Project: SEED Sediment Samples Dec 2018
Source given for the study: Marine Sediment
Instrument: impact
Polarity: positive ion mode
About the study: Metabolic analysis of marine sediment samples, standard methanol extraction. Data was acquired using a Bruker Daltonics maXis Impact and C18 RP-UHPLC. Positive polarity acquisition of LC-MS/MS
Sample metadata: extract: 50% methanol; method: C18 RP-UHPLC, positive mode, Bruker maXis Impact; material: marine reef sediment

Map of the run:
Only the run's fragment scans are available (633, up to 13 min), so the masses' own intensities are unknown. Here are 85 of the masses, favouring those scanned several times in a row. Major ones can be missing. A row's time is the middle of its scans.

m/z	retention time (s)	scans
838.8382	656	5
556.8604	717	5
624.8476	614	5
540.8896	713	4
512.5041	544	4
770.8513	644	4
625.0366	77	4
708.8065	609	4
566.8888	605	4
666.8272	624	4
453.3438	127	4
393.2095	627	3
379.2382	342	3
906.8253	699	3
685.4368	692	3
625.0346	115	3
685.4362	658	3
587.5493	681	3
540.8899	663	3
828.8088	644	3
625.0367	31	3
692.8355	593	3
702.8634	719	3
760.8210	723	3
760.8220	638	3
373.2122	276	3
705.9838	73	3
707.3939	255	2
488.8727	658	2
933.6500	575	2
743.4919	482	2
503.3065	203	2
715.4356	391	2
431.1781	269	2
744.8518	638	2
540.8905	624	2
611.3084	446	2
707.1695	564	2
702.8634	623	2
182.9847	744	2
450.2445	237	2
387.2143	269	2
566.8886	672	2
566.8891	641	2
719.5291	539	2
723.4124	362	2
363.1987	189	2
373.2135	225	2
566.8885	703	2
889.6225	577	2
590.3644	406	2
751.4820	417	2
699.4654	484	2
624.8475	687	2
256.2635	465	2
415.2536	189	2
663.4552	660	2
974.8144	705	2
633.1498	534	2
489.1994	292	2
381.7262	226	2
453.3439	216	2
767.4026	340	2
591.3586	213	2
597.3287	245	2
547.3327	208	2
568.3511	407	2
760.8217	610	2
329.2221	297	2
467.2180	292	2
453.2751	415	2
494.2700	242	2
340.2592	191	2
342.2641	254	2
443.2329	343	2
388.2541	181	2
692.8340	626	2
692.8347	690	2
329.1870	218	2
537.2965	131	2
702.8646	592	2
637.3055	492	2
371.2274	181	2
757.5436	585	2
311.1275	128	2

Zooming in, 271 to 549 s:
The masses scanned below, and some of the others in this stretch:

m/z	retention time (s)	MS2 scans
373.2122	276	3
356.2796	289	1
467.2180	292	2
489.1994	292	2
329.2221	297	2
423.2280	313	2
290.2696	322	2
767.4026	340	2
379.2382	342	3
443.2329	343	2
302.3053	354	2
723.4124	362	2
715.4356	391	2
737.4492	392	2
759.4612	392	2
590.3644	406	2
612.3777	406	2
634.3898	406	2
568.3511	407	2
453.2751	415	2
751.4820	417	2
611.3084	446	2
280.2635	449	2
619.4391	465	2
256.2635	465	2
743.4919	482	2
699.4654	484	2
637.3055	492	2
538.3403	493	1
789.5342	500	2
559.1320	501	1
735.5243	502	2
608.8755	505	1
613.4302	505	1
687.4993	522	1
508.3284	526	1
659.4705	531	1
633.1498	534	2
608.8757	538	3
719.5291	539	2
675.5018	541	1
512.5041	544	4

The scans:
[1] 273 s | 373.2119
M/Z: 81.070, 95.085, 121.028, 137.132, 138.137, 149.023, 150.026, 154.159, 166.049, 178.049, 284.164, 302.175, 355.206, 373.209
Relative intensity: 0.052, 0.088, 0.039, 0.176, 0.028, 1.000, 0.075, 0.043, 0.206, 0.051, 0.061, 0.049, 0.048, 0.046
C21H29N2O4+; most likely C21H28N2O4 as [M+H]+. No structure assigned. Likely class: Benzene and substituted derivatives.
Peaks:
81.070 = C6H9+
95.085 = C7H11+
137.132 = C10H17+
149.023 = C8H5O3+
154.159 = C10H20N+
166.049 = C8H8NO3+
178.049 = C9H8NO3+
284.164 = C18H22NO2+
302.175 = C18H24NO3+
373.209 = C21H29N2O4+ (precursor)

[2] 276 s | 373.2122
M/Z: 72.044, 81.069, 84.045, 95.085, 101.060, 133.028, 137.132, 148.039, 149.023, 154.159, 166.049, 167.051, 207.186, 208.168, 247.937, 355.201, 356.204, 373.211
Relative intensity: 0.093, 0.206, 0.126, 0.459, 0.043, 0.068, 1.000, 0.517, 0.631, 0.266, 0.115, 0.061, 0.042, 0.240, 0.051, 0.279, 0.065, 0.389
C21H29N2O4+; most likely C21H28N2O4 as [M+H]+. No structure assigned. Likely class: Benzene and substituted derivatives.
Peaks:
72.044 = C3H6NO+
81.069 = C6H9+
84.045 = C4H6NO+
95.085 = C7H11+
101.060 = C5H9O2+
133.028 = C8H5O2+
137.132 = C10H17+
148.039 = C8H6NO2+
149.023 = C8H5O3+
154.159 = C10H20N+
166.049 = C8H8NO3+
208.168 = C13H22NO+
355.201 = C21H27N2O3+
373.211 = C21H29N2O4+ (precursor)

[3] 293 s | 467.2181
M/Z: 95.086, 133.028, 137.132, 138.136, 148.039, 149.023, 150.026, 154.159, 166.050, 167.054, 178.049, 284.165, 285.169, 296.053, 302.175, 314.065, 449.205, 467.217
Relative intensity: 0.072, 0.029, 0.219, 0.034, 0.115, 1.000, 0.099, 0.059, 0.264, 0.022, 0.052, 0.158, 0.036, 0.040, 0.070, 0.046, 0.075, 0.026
C26H31N2O6+; most likely C26H30N2O6 as [M+H]+. No structure assigned.
Peaks:
95.086 = C7H11+
137.132 = C10H17+
148.039 = C8H6NO2+
149.023 = C8H5O3+
154.159 = C10H20N+
166.050 = C8H8NO3+
178.049 = C9H8NO3+
302.175 = C18H24NO3+
314.065 = C16H12NO6+
449.205 = C26H29N2O5+
467.217 = C26H31N2O6+ (precursor)

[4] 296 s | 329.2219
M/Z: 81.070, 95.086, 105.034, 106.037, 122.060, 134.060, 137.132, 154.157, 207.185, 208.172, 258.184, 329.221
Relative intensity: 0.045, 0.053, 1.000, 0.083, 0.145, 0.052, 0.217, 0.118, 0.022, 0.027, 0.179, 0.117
C20H29N2O2+; most likely C20H28N2O2 as [M+H]+. No structure assigned. Likely class: Benzene and substituted derivatives.
Peaks:
81.070 = C6H9+
95.086 = C7H11+
105.034 = C7H5O+
122.060 = C7H8NO+
134.060 = C8H8NO+
137.132 = C10H17+
329.221 = C20H29N2O2+ (precursor)
Structure candidates for C20H28N2O2 [M+H]+, most likely first:
C=CC(=O)NC1CC(C)(C)CC(C)(CNC(=O)c2ccccc2)C1 (in silico): 17%
not listed: 83%

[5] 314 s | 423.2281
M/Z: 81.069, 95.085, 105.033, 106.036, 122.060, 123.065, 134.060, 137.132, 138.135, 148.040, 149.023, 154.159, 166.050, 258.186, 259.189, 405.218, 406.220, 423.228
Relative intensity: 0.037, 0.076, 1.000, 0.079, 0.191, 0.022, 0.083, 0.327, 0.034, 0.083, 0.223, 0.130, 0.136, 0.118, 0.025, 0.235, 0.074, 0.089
C25H31N2O4+; most likely C25H30N2O4 as [M+H]+. No structure assigned. Likely class: Benzene and substituted derivatives.
Peaks:
95.085 = C7H11+
105.033 = C7H5O+
122.060 = C7H8NO+
134.060 = C8H8NO+
137.132 = C10H17+
148.040 = C8H6NO2+
149.023 = C8H5O3+
154.159 = C10H20N+
166.050 = C8H8NO3+
258.186 = C17H24NO+
405.218 = C25H29N2O3+
423.228 = C25H31N2O4+ (precursor)

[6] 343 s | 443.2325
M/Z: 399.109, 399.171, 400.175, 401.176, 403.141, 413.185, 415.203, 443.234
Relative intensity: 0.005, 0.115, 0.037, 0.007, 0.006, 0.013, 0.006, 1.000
The ion is C28H31N2O3+. Likely class: Benzopyrans.
Peaks:
399.171 = C25H23N2O3+
413.185 = C26H25N2O3+
443.234 = C28H31N2O3+ (precursor)

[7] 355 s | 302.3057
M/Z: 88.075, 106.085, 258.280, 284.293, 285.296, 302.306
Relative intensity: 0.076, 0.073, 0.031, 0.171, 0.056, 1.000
The ion is C18H40NO2+.
Peaks:
258.280 = C16H36NO+
284.293 = C18H38NO+
302.306 = C18H40NO2+ (precursor)

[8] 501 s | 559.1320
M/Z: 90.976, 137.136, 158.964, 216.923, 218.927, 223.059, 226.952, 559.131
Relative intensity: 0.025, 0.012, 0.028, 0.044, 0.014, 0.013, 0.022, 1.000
Reads as siloxane background ion. A better scan would help confirm this.

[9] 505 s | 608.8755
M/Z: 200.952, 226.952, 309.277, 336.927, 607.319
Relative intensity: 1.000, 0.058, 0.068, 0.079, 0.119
Reads as inorganic or metal-containing ion.

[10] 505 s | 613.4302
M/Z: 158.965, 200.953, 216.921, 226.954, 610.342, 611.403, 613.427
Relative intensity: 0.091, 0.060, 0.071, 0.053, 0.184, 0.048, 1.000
Best ion formula, uncertain: C32H62NaO9+. Another ion of the same compound would help confirm this.

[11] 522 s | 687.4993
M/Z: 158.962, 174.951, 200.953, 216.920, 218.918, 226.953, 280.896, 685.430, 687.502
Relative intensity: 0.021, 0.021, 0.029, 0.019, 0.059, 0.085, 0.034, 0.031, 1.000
Reads as inorganic or metal-containing ion.

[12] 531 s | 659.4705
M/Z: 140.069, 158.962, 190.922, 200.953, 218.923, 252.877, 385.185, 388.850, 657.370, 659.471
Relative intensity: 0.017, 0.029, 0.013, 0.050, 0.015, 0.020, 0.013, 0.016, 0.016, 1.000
Best ion formula, uncertain: C34H68NaO10+. Another ion of the same compound would help confirm this.

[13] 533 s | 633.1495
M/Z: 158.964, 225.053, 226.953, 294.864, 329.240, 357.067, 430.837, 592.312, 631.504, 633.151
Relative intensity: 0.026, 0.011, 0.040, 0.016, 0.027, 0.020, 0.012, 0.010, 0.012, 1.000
Best ion formula, uncertain: C33H31Cl2N4O3S+. A better scan would help confirm this.
Peaks:
158.964 = C6H3Cl2N+•
225.053 = C9H10ClN4O+
633.151 = C33H31Cl2N4O3S+ (precursor)
Structure candidates for C33H30Cl2N4O3S [M+H]+, most likely first:
Cc1cc(C)c(C2C(C#N)=C(N)N(c3ccc(Cl)c([N+](=O)[O-])c3)C3=C2C(=O)CC(C)(C)C3)cc1CSc1ccc(Cl)cc1: 8%
Cc1cc(CSc2ccc(Cl)cc2)c(C)c(C2C(C#N)=C(N)N(c3cc([N+](=O)[O-])ccc3Cl)C3=C2C(=O)CC(C)(C)C3)c1: 4%
Cc1cc(C)c(C2C(C#N)=C(N)N(c3cc([N+](=O)[O-])ccc3Cl)C3=C2C(=O)CC(C)(C)C3)cc1CSc1ccc(Cl)cc1: 4%
Cc1cc(C)c(C2C(C#N)=C(N)N(c3ccc(Cl)cc3[N+](=O)[O-])C3=C2C(=O)CC(C)(C)C3)cc1CSc1ccc(Cl)cc1: 3%
Cc1cc(CSc2ccc(Cl)cc2)c(C)c(C2C(C#N)=C(N)N(c3ccc(Cl)c([N+](=O)[O-])c3)C3=C2C(=O)CC(C)(C)C3)c1: 3%
not listed: 78%

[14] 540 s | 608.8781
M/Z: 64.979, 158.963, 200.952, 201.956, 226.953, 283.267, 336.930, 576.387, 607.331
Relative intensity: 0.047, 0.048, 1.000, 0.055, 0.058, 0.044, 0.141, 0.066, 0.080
Reads as inorganic or metal-containing ion.

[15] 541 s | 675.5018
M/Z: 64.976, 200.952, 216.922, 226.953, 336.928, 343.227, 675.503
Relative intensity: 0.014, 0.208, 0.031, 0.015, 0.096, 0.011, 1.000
Reads as inorganic or metal-containing ion.

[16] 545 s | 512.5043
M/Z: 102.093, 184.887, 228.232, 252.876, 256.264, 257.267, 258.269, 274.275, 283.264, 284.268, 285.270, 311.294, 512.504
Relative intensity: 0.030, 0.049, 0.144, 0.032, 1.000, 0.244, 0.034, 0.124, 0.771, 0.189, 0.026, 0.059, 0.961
The ion is C32H66NO3+. Likely class: Fatty Acyls.
Peaks:
228.232 = C14H30NO+
256.264 = C16H34NO+
283.264 = C18H35O2+
311.294 = C20H39O2+
512.504 = C32H66NO3+ (precursor)

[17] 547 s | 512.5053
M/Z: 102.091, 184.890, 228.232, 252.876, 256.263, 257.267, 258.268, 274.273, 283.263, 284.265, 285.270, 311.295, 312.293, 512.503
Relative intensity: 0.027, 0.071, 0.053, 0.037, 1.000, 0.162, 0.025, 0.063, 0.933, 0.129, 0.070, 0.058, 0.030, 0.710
The ion is C32H66NO3+.
Peaks:
228.232 = C14H30NO+
256.263 = C16H34NO+
274.273 = C16H36NO2+
283.263 = C18H35O2+
311.295 = C20H39O2+
512.503 = C32H66NO3+ (precursor)

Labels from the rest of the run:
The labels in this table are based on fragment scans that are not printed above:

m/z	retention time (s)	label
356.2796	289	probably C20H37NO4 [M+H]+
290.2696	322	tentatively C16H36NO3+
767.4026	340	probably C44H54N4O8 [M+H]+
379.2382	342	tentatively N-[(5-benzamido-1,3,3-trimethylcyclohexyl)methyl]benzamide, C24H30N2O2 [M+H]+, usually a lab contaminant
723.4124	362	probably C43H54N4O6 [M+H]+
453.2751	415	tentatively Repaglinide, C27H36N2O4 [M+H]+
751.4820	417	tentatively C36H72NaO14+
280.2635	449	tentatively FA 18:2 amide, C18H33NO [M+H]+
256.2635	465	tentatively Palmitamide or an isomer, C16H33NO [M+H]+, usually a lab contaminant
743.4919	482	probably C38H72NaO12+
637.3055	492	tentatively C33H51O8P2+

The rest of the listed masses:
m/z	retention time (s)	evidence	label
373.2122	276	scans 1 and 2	probably C21H28N2O4 [M+H]+
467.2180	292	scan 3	probably C26H30N2O6 [M+H]+
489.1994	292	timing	probably [M+Na]+ of the molecule that gives 467.2180 (C26H30N2O6)
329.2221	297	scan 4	probably C20H28N2O2 [M+H]+
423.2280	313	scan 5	probably C25H30N2O4 [M+H]+
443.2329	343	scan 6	C28H31N2O3+
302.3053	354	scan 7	C18H40NO2+
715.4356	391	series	probably a PEG-type polymer or detergent, one of a series with steps of C2H4O
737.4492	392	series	probably a PEG-type polymer or detergent, one of a series with steps of C2H4O
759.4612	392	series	probably a PEG-type polymer or detergent, one of a series with steps of C2H4O
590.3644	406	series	probably a PEG-type polymer or detergent, one of a series with steps of C2H4O
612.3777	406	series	probably a PEG-type polymer or detergent, one of a series with steps of C2H4O
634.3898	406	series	probably a PEG-type polymer or detergent, one of a series with steps of C2H4O
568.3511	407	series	probably a PEG-type polymer or detergent, one of a series with steps of C2H4O
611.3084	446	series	probably a PEG-type polymer or detergent, one of a series with steps of C2H4O
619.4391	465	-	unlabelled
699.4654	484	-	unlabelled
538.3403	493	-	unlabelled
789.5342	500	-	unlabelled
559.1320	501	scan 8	probably a siloxane background ion
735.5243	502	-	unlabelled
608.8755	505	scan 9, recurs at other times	probably an inorganic or metal-containing ion (perhaps background, or a peak's tail)
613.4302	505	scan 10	tentatively C32H62NaO9+
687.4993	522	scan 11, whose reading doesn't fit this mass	unlabelled
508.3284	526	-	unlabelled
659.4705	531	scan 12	tentatively C34H68NaO10+
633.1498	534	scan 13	tentatively C33H31Cl2N4O3S+
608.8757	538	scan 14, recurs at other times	probably an inorganic or metal-containing ion (perhaps background, or a peak's tail)
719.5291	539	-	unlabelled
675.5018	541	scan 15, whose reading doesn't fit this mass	unlabelled
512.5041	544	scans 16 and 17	C32H66NO3+

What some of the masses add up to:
- At 292 s, 2 masses probably come from one molecule, C26H30N2O6: 467.2180 [M+H]+ and 489.1994 [M+Na]+.